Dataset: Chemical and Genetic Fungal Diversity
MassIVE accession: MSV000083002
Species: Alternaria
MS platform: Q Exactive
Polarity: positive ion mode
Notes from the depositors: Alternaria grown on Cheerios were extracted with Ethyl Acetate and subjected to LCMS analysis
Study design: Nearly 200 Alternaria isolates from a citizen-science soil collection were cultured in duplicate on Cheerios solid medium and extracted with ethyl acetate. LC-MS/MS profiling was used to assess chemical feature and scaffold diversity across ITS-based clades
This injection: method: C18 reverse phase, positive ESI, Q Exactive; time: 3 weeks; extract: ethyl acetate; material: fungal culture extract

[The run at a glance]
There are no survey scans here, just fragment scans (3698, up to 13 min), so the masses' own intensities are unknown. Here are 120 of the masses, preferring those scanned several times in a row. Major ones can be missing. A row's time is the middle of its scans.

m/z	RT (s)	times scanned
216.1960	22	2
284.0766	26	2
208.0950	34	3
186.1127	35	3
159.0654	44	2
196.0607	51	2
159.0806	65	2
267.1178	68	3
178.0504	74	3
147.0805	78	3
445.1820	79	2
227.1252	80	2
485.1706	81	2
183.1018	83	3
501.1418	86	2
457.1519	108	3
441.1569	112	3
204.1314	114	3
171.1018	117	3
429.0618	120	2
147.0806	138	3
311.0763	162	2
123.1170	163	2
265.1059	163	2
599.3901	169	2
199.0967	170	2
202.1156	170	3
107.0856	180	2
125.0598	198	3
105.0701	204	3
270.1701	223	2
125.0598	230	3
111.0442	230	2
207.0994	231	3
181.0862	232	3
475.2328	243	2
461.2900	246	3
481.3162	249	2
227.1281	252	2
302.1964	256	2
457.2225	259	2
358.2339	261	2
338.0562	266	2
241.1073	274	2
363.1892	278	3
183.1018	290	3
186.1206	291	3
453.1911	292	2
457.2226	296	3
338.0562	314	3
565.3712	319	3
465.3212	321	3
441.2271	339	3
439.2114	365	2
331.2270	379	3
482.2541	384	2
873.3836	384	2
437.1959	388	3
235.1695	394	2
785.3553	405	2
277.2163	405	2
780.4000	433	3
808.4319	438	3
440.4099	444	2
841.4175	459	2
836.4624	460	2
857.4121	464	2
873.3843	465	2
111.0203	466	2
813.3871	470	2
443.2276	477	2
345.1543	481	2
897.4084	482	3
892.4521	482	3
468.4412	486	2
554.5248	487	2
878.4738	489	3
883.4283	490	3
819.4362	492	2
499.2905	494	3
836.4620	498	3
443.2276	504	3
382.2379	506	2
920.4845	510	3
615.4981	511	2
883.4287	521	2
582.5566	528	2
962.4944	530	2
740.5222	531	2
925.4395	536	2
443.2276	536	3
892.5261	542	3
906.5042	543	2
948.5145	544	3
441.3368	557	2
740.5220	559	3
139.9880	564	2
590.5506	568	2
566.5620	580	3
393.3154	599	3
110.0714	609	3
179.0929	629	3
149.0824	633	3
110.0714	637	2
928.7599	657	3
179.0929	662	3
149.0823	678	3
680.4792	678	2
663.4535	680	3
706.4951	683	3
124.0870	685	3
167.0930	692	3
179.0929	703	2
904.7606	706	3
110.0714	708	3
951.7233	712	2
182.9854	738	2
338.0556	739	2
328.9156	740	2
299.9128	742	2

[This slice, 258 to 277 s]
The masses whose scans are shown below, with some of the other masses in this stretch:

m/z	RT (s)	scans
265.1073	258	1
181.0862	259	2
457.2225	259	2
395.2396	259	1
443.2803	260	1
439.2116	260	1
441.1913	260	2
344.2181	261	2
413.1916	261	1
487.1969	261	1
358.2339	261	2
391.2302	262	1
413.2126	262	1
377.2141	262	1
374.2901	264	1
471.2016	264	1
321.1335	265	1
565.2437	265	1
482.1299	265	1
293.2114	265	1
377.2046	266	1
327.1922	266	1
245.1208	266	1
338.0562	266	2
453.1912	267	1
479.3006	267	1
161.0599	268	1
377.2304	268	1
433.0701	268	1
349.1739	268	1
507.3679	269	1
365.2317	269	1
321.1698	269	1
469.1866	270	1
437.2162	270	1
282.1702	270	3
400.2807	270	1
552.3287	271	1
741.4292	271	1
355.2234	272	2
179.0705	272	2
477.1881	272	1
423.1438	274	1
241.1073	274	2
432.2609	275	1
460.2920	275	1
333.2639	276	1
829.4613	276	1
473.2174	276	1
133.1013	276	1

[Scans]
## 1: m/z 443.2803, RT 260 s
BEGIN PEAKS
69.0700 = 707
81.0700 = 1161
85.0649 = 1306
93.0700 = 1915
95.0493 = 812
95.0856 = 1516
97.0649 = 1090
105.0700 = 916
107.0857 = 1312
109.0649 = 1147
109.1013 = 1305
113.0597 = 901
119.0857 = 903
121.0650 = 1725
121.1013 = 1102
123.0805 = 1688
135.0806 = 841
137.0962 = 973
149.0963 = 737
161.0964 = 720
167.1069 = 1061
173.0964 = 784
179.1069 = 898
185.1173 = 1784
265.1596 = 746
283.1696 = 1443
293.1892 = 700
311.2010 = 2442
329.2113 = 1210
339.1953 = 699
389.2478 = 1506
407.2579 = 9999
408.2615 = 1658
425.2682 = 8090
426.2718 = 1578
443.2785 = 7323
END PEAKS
Likely formula C27H38O5 ([M+H]+, ion C27H39O5+).
Candidates for C27H38O5 [M+H]+, with the chance of each: CC1CCC2(OC1)OC1CC3C4CC=C5CC(=O)CCC5(C)C4CC(=O)C3(C)C1(O)C2C, p=13%; other, p=87%
Peak assignments: 69.0700 C5H9+; 81.0700 C6H9+; 85.0649 C5H9O+; 93.0700 C7H9+; 95.0493 C6H7O+; 95.0856 C7H11+; 97.0649 C6H9O+; 105.0700 C8H9+; 107.0857 C8H11+; 109.0649 C7H9O+; 109.1013 C8H13+; 113.0597 C6H9O2+; 119.0857 C9H11+; 121.0650 C8H9O+; 123.0805 C8H11O+; 135.0806 C9H11O+; 137.0962 C9H13O+; 149.0963 C10H13O+; 161.0964 C11H13O+; 167.1069 C10H15O2+; 173.0964 C12H13O+; 179.1069 C11H15O2+; 185.1173 C10H17O3+; 265.1596 C19H21O+; 283.1696 C19H23O2+; 311.2010 C21H27O2+; 329.2113 C21H29O3+; 339.1953 C22H27O3+; 389.2478 C27H33O2+ (loss of 3 H2O); 407.2579 C27H35O3+ (loss of 2 H2O); 425.2682 C27H37O4+ (loss of H2O); 443.2785 precursor

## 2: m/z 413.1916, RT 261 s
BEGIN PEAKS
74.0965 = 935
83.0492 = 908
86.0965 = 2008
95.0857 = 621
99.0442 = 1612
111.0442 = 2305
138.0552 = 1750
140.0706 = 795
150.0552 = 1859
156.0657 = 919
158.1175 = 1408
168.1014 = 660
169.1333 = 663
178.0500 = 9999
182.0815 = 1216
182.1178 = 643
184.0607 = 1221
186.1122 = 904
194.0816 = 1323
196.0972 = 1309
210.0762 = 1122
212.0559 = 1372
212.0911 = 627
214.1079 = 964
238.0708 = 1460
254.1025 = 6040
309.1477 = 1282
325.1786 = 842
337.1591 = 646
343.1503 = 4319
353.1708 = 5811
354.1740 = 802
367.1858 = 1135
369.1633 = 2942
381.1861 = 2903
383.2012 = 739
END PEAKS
Mass differences fit CH2O2 to 367.1858, C2H4O2 to 353.1708. Candidate ion formulas, none certain: C19H29N2O8+, score 0.72. Top candidate: [M+H]+ of C19H28N2O8. Assuming C19H29N2O8+: assigned product ions: 367.1858 C18H27N2O6+, 353.1708 C17H25N2O6+, 343.1503 C15H23N2O7+, 254.1025 C12H16NO5+, 238.0708 C11H12NO5+, 214.1079 C10H16NO4+, 212.0911 C10H14NO4+, 212.0559 C9H10NO5+, 210.0762 C10H12NO4+, 196.0972 C10H14NO3+, 194.0816 C10H12NO3+, 186.1122 C9H16NO3+, 184.0607 C8H10NO4+, 182.1178 C10H16NO2+, 182.0815 C9H12NO3+, 178.0500 C9H8NO3+, 169.1333 C9H17N2O+, 168.1014 C9H14NO2+, 158.1175 C8H16NO2+, 156.0657 C7H10NO3+, 150.0552 C8H8NO2+, 140.0706 C7H10NO2+, 138.0552 C7H8NO2+, 111.0442 C6H7O2+, 99.0442 C5H7O2+, 95.0857 C7H11+, 86.0965 C5H12N+, 83.0492 C5H7O+, 74.0965 C4H12N+. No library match.

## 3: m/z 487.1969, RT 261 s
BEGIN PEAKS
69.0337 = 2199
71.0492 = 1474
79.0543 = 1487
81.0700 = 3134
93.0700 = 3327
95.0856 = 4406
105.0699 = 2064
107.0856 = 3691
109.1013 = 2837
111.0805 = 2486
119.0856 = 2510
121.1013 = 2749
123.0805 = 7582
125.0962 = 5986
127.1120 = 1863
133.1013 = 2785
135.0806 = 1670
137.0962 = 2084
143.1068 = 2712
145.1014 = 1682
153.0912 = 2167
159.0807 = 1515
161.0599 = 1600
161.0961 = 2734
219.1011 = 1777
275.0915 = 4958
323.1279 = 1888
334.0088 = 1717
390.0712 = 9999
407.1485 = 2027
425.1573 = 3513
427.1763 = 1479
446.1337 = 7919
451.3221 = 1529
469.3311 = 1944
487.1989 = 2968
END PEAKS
Likely formula C26H30O9 ([M+H]+, ion C26H31O9+). A better scan would help confirm this.
Peak assignments: 69.0337 C4H5O+; 71.0492 C4H7O+; 79.0543 C6H7+; 81.0700 C6H9+; 93.0700 C7H9+; 95.0856 C7H11+; 105.0699 C8H9+; 107.0856 C8H11+; 109.1013 C8H13+; 111.0805 C7H11O+; 119.0856 C9H11+; 123.0805 C8H11O+; 125.0962 C8H13O+; 127.1120 C8H15O+; 133.1013 C10H13+; 135.0806 C9H11O+; 137.0962 C9H13O+; 143.1068 C8H15O2+; 145.1014 C11H13+; 153.0912 C9H13O2+; 159.0807 C11H11O+; 161.0599 C10H9O2+; 161.0961 C11H13O+; 219.1011 C13H15O3+; 275.0915 C15H15O5+; 323.1279 C20H19O4+; 407.1485 C24H23O6+; 427.1763 C24H27O7+ (loss of C2H4O2); 487.1989 precursor

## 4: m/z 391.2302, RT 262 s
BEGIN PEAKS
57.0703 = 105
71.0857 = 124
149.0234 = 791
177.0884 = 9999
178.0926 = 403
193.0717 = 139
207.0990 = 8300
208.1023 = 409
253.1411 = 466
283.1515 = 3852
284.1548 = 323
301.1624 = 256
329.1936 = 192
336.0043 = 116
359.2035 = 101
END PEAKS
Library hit: Hexa(methoxymethyl)melamine; C15H30N6O6; [M+H]+; C(OC)N(COC)c1nc(N(COC)COC)nc(N(COC)COC)n1. (Organic nitrogen compounds > Organonitrogen compounds).
Peak assignments: 177.0884 C7H9N6+; 207.0990 C8H11N6O+; 301.1624 C11H21N6O4+ (loss of C4H10O2); 329.1936 C13H25N6O4+ (loss of C2H6O2)

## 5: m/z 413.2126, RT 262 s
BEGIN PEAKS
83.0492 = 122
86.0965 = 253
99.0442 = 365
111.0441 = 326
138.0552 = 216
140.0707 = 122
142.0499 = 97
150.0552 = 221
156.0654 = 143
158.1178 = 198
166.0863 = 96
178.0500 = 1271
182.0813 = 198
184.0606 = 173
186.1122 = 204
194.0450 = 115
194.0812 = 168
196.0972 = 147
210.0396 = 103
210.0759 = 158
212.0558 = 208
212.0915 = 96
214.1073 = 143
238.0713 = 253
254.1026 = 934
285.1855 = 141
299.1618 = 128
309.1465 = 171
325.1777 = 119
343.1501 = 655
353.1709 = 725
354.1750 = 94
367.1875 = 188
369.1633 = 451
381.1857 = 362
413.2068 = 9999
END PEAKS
Appears at about the same time as scan 4, and the two masses fit one molecule, C15H30N6O6, as [M+H]+ there and [M+Na]+ here. Going by this scan only: Mass differences fit CH4O to 381.1857. By mass alone: 158.1178 C8H16NO2+, 156.0654 C7H10NO3+, 142.0499 C6H8NO3+, 140.0707 C7H10NO2+, 138.0552 C7H8NO2+, 111.0441 C6H7O2+, 99.0442 C5H7O2+, 86.0965 C5H12N+, 83.0492 C5H7O+. Commonly read as 86.0965 (leucine or isoleucine immonium), though other structures fit. No formula scored well. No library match.

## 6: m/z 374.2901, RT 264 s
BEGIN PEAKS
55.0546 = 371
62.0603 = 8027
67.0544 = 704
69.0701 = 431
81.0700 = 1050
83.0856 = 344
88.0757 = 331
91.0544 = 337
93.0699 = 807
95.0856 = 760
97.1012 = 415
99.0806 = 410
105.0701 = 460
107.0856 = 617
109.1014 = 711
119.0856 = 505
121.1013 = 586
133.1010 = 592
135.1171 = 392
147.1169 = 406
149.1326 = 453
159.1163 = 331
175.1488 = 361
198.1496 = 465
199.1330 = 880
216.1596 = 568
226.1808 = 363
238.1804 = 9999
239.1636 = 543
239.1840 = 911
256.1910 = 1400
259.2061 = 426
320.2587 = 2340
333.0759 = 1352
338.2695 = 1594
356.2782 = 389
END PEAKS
Likely formula C20H39NO5 ([M+H]+, ion C20H40NO5+). Likely class: Organonitrogen compounds.
Peak assignments: 62.0603 C2H8NO+; 67.0544 C5H7+; 69.0701 C5H9+; 81.0700 C6H9+; 93.0699 C7H9+; 95.0856 C7H11+; 97.1012 C7H13+; 99.0806 C6H11O+; 105.0701 C8H9+; 107.0856 C8H11+; 109.1014 C8H13+; 119.0856 C9H11+; 133.1010 C10H13+; 147.1169 C11H15+; 149.1326 C11H17+; 198.1496 C11H20NO2+; 199.1330 C11H19O3+; 216.1596 C11H22NO3+; 256.1910 C14H26NO3+; 259.2061 C18H27O+; 320.2587 C20H34NO2+ (loss of 3 H2O); 338.2695 C20H36NO3+ (loss of 2 H2O)

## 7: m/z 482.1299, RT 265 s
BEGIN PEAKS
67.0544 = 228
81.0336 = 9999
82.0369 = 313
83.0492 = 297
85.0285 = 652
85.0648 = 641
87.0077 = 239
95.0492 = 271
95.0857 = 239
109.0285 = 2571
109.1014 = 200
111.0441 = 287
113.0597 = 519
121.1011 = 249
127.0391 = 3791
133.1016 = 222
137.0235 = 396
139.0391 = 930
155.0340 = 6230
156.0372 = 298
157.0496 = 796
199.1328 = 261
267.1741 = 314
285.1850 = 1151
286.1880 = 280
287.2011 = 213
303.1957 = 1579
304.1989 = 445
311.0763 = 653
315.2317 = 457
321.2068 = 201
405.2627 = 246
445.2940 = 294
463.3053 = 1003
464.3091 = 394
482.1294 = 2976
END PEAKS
Ion formula probably C21H24NO12+.
Candidates for C21H20O12 [M+NH4]+, with the chance of each: O=C(OC1CC(O)(C(=O)O)CC(OC(=O)c2ccc(O)c(O)c2)C1O)c1ccc(O)c(O)c1, p=10%; O=C(OC1CC(O)(C(=O)O)CC(O)C1OC(=O)c1ccc(O)c(O)c1)c1ccc(O)c(O)c1, p=6%; other, p=84%
Peak assignments: 81.0336 C5H5O+; 85.0285 C4H5O2+; 85.0648 C5H9O+; 109.0285 C6H5O2+; 113.0597 C6H9O2+; 127.0391 C6H7O3+; 139.0391 C7H7O3+; 155.0340 C7H7O4+; 157.0496 C7H9O4+; 311.0763 C14H15O8+; 482.1294 precursor

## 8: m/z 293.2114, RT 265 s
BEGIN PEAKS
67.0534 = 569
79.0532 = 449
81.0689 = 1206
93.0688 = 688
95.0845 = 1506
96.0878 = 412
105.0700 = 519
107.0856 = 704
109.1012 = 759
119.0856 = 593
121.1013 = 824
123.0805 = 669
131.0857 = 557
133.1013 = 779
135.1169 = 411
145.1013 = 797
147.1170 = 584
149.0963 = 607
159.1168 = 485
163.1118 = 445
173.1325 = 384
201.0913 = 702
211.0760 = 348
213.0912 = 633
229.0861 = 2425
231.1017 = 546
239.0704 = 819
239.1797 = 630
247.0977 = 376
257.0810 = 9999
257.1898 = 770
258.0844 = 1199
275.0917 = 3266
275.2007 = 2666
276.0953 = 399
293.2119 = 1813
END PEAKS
Ion formula C18H29O3+; adduct and structure open. Much of the strong signal is not assigned to this ion.

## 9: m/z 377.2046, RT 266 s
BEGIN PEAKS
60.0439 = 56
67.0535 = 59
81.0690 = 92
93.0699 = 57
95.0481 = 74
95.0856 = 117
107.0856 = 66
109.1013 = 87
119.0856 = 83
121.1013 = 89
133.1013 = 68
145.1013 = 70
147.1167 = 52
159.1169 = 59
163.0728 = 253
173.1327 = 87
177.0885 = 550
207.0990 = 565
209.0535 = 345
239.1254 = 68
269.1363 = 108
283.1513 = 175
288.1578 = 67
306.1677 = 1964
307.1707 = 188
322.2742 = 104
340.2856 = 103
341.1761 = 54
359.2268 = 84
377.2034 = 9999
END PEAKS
Ion formula probably C18H30N2NaO5+. Another ion of the same compound would help confirm this.
Peak assignments: 81.0690 C6H9+; 95.0856 C7H11+; 109.1013 C8H13+; 119.0856 C9H11+; 163.0728 C8H12NaO2+; 173.1327 C13H17+; 177.0885 C9H14NaO2+; 207.0990 C10H16NaO3+; 209.0535 C7H10N2NaO4+; 269.1363 C12H22NaO5+; 283.1513 C13H24NaO5+ (loss of C5H6N2); 306.1677 C15H25NNaO4+ (loss of C3H5NO); 377.2034 precursor

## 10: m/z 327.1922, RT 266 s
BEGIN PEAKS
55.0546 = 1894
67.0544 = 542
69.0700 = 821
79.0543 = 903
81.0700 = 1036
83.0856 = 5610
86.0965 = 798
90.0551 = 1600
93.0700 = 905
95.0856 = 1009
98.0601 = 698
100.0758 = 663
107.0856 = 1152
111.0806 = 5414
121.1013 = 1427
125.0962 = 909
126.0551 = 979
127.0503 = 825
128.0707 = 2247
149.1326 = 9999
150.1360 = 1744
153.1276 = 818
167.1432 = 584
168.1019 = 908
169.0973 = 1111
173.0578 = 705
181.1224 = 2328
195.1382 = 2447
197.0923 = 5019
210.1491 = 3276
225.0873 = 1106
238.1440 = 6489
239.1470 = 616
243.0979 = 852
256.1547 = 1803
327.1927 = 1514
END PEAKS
By mass alone: 169.0973 C8H13N2O2+, 167.1432 C11H19O+, 153.1276 C10H17O+, 149.1326 C11H17+, 128.0707 C6H10NO2+, 127.0503 C5H7N2O2+, 126.0551 C6H8NO2+, 125.0962 C8H13O+, 111.0806 C7H11O+, 107.0856 C8H11+, 100.0758 C5H10NO+, 98.0601 C5H8NO+, 95.0856 C7H11+, 93.0700 C7H9+, 90.0551 C3H8NO2+, 86.0965 C5H12N+, 83.0856 C6H11+, 81.0700 C6H9+, 79.0543 C6H7+, 69.0700 C5H9+, 67.0544 C5H7+, 55.0546 C4H7+. Candidate ion formulas, none certain: C16H27N2O5+, score 0.22. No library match.

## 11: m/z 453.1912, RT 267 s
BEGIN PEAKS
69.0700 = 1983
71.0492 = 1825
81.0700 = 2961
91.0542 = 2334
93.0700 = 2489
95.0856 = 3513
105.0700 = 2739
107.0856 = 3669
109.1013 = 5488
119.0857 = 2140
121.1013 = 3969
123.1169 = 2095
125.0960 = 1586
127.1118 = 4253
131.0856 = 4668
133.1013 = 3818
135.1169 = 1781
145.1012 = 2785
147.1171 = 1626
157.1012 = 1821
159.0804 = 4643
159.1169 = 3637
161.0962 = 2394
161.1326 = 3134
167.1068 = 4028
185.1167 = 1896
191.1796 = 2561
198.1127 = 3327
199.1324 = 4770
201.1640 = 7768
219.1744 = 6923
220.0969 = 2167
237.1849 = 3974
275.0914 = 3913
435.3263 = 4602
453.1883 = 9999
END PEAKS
Candidate ion formulas, none certain: C26H29O7+, score 0.88. Assuming C26H29O7+: assigned ions: 275.0914 C15H15O5+, 219.1744 C15H23O+, 201.1640 C15H21+, 199.1324 C11H19O3+, 191.1796 C14H23+, 185.1167 C10H17O3+, 167.1068 C10H15O2+, 161.1326 C12H17+, 161.0962 C11H13O+, 159.1169 C12H15+, 159.0804 C11H11O+, 157.1012 C12H13+, 147.1171 C11H15+, 145.1012 C11H13+, 135.1169 C10H15+, 133.1013 C10H13+, 131.0856 C10H11+, 127.1118 C8H15O+, 125.0960 C8H13O+, 123.1169 C9H15+, 119.0857 C9H11+, 109.1013 C8H13+, 107.0856 C8H11+, 105.0700 C8H9+, 95.0856 C7H11+, 93.0700 C7H9+, 91.0542 C7H7+, 81.0700 C6H9+, 71.0492 C4H7O+, 69.0700 C5H9+. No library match.

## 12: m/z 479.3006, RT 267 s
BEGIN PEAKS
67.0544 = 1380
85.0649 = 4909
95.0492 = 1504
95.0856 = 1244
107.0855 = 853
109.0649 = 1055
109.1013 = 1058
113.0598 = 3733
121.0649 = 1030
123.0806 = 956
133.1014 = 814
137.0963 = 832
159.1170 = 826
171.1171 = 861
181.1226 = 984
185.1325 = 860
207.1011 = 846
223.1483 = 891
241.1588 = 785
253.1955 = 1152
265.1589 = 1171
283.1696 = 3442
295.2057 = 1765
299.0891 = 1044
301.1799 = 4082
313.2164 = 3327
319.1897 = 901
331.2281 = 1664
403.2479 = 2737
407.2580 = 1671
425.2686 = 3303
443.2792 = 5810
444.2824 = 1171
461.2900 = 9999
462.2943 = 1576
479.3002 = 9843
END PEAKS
Likely formula C27H42O7 ([M+H]+, ion C27H43O7+).
Peak assignments: 67.0544 C5H7+; 85.0649 C5H9O+; 95.0492 C6H7O+; 95.0856 C7H11+; 107.0855 C8H11+; 109.0649 C7H9O+; 109.1013 C8H13+; 113.0598 C6H9O2+; 121.0649 C8H9O+; 123.0806 C8H11O+; 133.1014 C10H13+; 137.0963 C9H13O+; 159.1170 C12H15+; 171.1171 C13H15+; 181.1226 C11H17O2+; 185.1325 C14H17+; 207.1011 C12H15O3+; 223.1483 C17H19+; 241.1588 C17H21O+; 253.1955 C19H25+; 301.1799 C19H25O3+; 313.2164 C21H29O2+; 319.1897 C19H27O4+; 403.2479 C24H35O5+ (loss of C3H8O2); 407.2580 C27H35O3+; 425.2686 C27H37O4+ (loss of 3 H2O); 443.2792 C27H39O5+ (loss of 2 H2O); 461.2900 C27H41O6+ (loss of H2O); 479.3002 precursor

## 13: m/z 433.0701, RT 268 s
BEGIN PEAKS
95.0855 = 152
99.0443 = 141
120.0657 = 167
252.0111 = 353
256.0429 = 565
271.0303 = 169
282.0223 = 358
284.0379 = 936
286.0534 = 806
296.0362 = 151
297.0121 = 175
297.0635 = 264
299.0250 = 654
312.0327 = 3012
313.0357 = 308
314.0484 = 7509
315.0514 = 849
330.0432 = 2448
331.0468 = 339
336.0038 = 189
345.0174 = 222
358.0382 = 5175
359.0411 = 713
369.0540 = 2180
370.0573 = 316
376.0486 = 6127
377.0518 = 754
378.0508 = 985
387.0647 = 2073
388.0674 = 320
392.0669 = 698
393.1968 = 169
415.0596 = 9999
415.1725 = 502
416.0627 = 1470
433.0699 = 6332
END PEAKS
Reads as iron adduct ion (FeC18H21N2O7+).

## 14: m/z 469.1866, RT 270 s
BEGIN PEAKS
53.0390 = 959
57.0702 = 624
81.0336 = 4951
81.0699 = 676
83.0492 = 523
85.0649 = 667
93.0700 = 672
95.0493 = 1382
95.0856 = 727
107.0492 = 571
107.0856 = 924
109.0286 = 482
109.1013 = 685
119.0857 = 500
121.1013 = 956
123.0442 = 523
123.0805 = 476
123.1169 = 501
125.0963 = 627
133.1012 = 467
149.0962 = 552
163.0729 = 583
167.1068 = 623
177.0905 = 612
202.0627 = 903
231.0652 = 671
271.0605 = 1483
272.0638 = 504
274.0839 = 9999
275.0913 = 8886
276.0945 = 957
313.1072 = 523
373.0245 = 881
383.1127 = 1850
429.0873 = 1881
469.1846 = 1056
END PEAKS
Ion formula probably C26H29O8+. Another ion of the same compound would help confirm this.
Peak assignments: 53.0390 C4H5+; 57.0702 C4H9+; 81.0336 C5H5O+; 81.0699 C6H9+; 83.0492 C5H7O+; 85.0649 C5H9O+; 93.0700 C7H9+; 95.0493 C6H7O+; 95.0856 C7H11+; 107.0492 C7H7O+; 107.0856 C8H11+; 109.0286 C6H5O2+; 109.1013 C8H13+; 119.0857 C9H11+; 123.0442 C7H7O2+; 123.0805 C8H11O+; 123.1169 C9H15+; 125.0963 C8H13O+; 133.1012 C10H13+; 149.0962 C10H13O+; 167.1068 C10H15O2+; 177.0905 C11H13O2+; 231.0652 C13H11O4+; 271.0605 C15H11O5+; 274.0839 C15H14O5+•; 275.0913 C15H15O5+; 313.1072 C18H17O5+; 383.1127 C21H19O7+ (loss of C5H10O); 469.1846 precursor

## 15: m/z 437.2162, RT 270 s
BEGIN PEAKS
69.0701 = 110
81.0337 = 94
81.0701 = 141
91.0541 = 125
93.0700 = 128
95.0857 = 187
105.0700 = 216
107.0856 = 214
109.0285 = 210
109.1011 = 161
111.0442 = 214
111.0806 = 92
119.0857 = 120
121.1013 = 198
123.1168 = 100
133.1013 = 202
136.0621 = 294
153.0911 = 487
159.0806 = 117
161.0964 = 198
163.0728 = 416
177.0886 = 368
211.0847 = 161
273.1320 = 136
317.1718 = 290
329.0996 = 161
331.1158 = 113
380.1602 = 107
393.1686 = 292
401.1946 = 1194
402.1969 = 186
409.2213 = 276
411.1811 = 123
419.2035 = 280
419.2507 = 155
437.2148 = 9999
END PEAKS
Ion formula probably C21H34NaO8+. A better scan would help confirm this.
Peak assignments: 69.0701 C5H9+; 81.0337 C5H5O+; 81.0701 C6H9+; 91.0541 C7H7+; 93.0700 C7H9+; 95.0857 C7H11+; 105.0700 C8H9+; 107.0856 C8H11+; 109.0285 C6H5O2+; 109.1011 C8H13+; 111.0442 C6H7O2+; 111.0806 C7H11O+; 119.0857 C9H11+; 123.1168 C9H15+; 133.1013 C10H13+; 153.0911 C9H13O2+; 159.0806 C11H11O+; 161.0964 C11H13O+; 163.0728 C8H12NaO2+; 177.0886 C9H14NaO2+; 273.1320 C11H22NaO6+; 317.1718 C17H26NaO4+; 409.2213 C20H34NaO7+ (loss of CO); 419.2035 C21H32NaO7+ (loss of H2O); 437.2148 precursor

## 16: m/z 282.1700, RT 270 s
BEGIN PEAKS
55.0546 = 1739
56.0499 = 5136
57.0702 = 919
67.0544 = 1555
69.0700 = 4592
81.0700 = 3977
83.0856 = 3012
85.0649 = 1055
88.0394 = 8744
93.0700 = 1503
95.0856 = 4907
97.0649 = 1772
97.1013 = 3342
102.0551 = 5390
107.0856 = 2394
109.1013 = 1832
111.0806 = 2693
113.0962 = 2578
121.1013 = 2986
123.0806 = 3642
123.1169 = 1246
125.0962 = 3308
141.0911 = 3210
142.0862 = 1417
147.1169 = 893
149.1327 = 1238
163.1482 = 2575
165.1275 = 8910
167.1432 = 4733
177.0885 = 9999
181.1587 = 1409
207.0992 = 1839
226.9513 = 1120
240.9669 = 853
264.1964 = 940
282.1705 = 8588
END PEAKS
Ion formula C15H24NO4+; adduct and structure open.
Peak assignments: 55.0546 C4H7+; 56.0499 C3H6N+; 57.0702 C4H9+; 67.0544 C5H7+; 69.0700 C5H9+; 81.0700 C6H9+; 83.0856 C6H11+; 85.0649 C5H9O+; 88.0394 C3H6NO2+; 93.0700 C7H9+; 95.0856 C7H11+; 97.0649 C6H9O+; 97.1013 C7H13+; 102.0551 C4H8NO2+; 107.0856 C8H11+; 109.1013 C8H13+; 111.0806 C7H11O+; 113.0962 C7H13O+; 123.0806 C8H11O+; 123.1169 C9H15+; 125.0962 C8H13O+; 141.0911 C8H13O2+; 142.0862 C7H12NO2+; 147.1169 C11H15+; 149.1327 C11H17+; 163.1482 C12H19+; 165.1275 C11H17O+; 167.1432 C11H19O+; 181.1587 C12H21O+; 282.1705 precursor

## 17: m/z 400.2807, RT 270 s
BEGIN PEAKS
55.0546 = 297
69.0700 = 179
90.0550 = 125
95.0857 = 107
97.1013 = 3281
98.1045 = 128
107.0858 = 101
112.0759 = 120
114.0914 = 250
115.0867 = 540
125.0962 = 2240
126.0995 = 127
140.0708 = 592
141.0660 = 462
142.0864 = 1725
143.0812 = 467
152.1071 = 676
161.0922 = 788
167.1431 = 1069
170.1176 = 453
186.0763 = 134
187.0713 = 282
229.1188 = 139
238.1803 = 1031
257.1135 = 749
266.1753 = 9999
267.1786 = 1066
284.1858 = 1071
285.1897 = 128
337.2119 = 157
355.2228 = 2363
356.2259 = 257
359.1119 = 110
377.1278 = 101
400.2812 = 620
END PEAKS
Mass differences fit C2H7N to 355.2228. Candidate ion formulas, none certain: C20H38N3O5+, score 0.62. Top candidate: [M+H]+ of C20H37N3O5. Assuming C20H38N3O5+: fragment formulas: 355.2228 C18H31N2O5+, 284.1858 C15H26NO4+, 266.1753 C15H24NO3+, 257.1135 C11H17N2O5+, 238.1803 C14H24NO2+, 170.1176 C9H16NO2+, 167.1431 C11H19O+, 161.0922 C6H13N2O3+, 152.1071 C9H14NO+, 143.0812 C6H11N2O2+, 142.0864 C7H12NO2+, 141.0660 C6H9N2O2+, 140.0708 C7H10NO2+, 125.0962 C8H13O+, 115.0867 C5H11N2O+, 97.1013 C7H13+. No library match.

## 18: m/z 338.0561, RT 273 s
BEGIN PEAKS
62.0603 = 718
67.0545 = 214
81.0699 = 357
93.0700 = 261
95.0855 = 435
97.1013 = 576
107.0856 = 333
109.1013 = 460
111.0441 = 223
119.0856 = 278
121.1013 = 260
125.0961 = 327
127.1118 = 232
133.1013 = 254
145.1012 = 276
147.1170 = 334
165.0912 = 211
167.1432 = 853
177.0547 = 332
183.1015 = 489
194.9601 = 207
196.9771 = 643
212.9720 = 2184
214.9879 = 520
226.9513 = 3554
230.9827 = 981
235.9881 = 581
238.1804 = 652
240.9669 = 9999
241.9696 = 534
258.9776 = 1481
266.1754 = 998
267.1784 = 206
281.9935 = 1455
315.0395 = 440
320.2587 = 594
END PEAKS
Likely inorganic or metal-containing ion. A better scan would help confirm this.

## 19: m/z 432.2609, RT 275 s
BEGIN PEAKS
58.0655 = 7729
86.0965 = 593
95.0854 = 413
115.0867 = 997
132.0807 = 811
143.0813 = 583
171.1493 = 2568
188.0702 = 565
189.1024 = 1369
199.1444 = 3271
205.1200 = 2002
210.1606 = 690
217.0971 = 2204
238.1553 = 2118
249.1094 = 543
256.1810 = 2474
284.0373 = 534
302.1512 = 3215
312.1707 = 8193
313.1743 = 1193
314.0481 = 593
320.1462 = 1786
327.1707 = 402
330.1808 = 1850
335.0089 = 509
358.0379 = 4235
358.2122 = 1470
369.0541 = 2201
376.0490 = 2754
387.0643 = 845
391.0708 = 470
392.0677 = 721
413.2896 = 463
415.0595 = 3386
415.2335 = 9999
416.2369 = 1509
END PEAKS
Tentatively Tentoxin, CC(C)CC1NC(=O)C(C)N(C)C(=O)CNC(=O)C(=Cc2ccccc2)N(C)C1=O or a related isomer (C22H30N4O4, [M+NH4]+). Likely class: Carboxylic acids and derivatives.
Peak assignments: 58.0655 C3H8N+; 86.0965 C5H12N+; 95.0854 C7H11+; 115.0867 C5H11N2O+; 132.0807 C9H10N+; 143.0813 C6H11N2O2+; 171.1493 C9H19N2O+; 188.0702 C11H10NO2+; 189.1024 C11H13N2O+; 199.1444 C10H19N2O2+; 210.1606 C11H20N3O+; 217.0971 C12H13N2O2+; 238.1553 C12H20N3O2+; 256.1810 C16H22N3+; 302.1512 C18H22O4+•; 312.1707 C18H22N3O2+; 327.1707 C19H23N2O3+; 330.1808 C18H24N3O3+; 358.2122 C20H28N3O3+ (loss of C2H6N2O); 415.2335 C22H31N4O4+ (loss of NH3)

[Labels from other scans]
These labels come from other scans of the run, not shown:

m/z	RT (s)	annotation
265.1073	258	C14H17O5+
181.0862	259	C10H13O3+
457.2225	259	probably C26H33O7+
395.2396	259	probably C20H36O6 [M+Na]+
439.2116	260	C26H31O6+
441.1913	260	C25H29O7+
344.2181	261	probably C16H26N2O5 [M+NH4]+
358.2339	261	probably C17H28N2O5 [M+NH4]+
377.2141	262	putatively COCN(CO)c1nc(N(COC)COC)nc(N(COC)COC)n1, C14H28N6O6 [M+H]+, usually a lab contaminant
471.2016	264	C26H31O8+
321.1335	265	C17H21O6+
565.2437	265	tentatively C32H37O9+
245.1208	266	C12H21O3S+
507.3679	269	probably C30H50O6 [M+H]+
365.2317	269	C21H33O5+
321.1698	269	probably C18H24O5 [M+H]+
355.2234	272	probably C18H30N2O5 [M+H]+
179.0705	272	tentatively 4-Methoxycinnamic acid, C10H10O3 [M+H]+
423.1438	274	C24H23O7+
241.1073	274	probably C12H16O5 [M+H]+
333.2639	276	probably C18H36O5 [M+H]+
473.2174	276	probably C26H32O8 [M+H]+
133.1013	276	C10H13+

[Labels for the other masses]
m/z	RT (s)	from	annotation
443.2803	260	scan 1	probably C27H38O5 [M+H]+
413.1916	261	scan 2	not assigned
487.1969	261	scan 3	probably C26H30O9 [M+H]+
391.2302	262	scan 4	putatively Hexa(methoxymethyl)melamine, C15H30N6O6 [M+H]+, usually a lab contaminant
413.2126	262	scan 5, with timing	probably [M+Na]+ of the molecule that gives 391.2302 (putatively Hexa(methoxymethyl)melamine), usually a lab contaminant
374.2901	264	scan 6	probably C20H39NO5 [M+H]+
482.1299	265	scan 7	tentatively C21H24NO12+
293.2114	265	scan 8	probably C18H29O3+ (the spectrum may be mixed)
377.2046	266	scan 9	tentatively C18H30N2NaO5+
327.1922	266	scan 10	not assigned
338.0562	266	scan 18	probably an inorganic or metal-containing ion
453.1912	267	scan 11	not assigned
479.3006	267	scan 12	probably C27H42O7 [M+H]+
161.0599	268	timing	probably [M+H-H2O]+ of the molecule that gives 179.0705 (tentatively 4-Methoxycinnamic acid)
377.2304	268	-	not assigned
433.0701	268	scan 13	probably an iron adduct ion
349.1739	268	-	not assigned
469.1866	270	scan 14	tentatively C26H29O8+
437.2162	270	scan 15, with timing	tentatively C21H34NaO8+, though it may just be [M+Na]+ of the molecule that gives 432.2609 (tentatively Tentoxin or an isomer)
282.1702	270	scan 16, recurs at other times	C15H24NO4+ (perhaps background, or a peak's tail)
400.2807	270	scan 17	not assigned
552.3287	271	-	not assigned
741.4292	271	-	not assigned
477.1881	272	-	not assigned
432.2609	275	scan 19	tentatively Tentoxin or an isomer, C22H30N4O4 [M+NH4]+
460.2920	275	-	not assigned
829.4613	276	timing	probably [2M+H]+ of the molecule that gives 432.2609 (tentatively Tentoxin or an isomer)

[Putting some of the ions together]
- At 262 s, 2 masses probably come from one molecule, putatively Hexa(methoxymethyl)melamine (C15H30N6O6), usually a lab contaminant: 391.2302 [M+H]+ and 413.2126 [M+Na]+.
- At 272 s, 2 masses probably come from one molecule, tentatively 4-Methoxycinnamic acid (C10H10O3): 179.0705 [M+H]+ and 161.0599 [M+H-H2O]+.
- At 275 s, 2 masses probably come from one molecule, tentatively Tentoxin or an isomer (C22H30N4O4): 432.2609 [M+NH4]+ and 829.4613 [2M+H]+.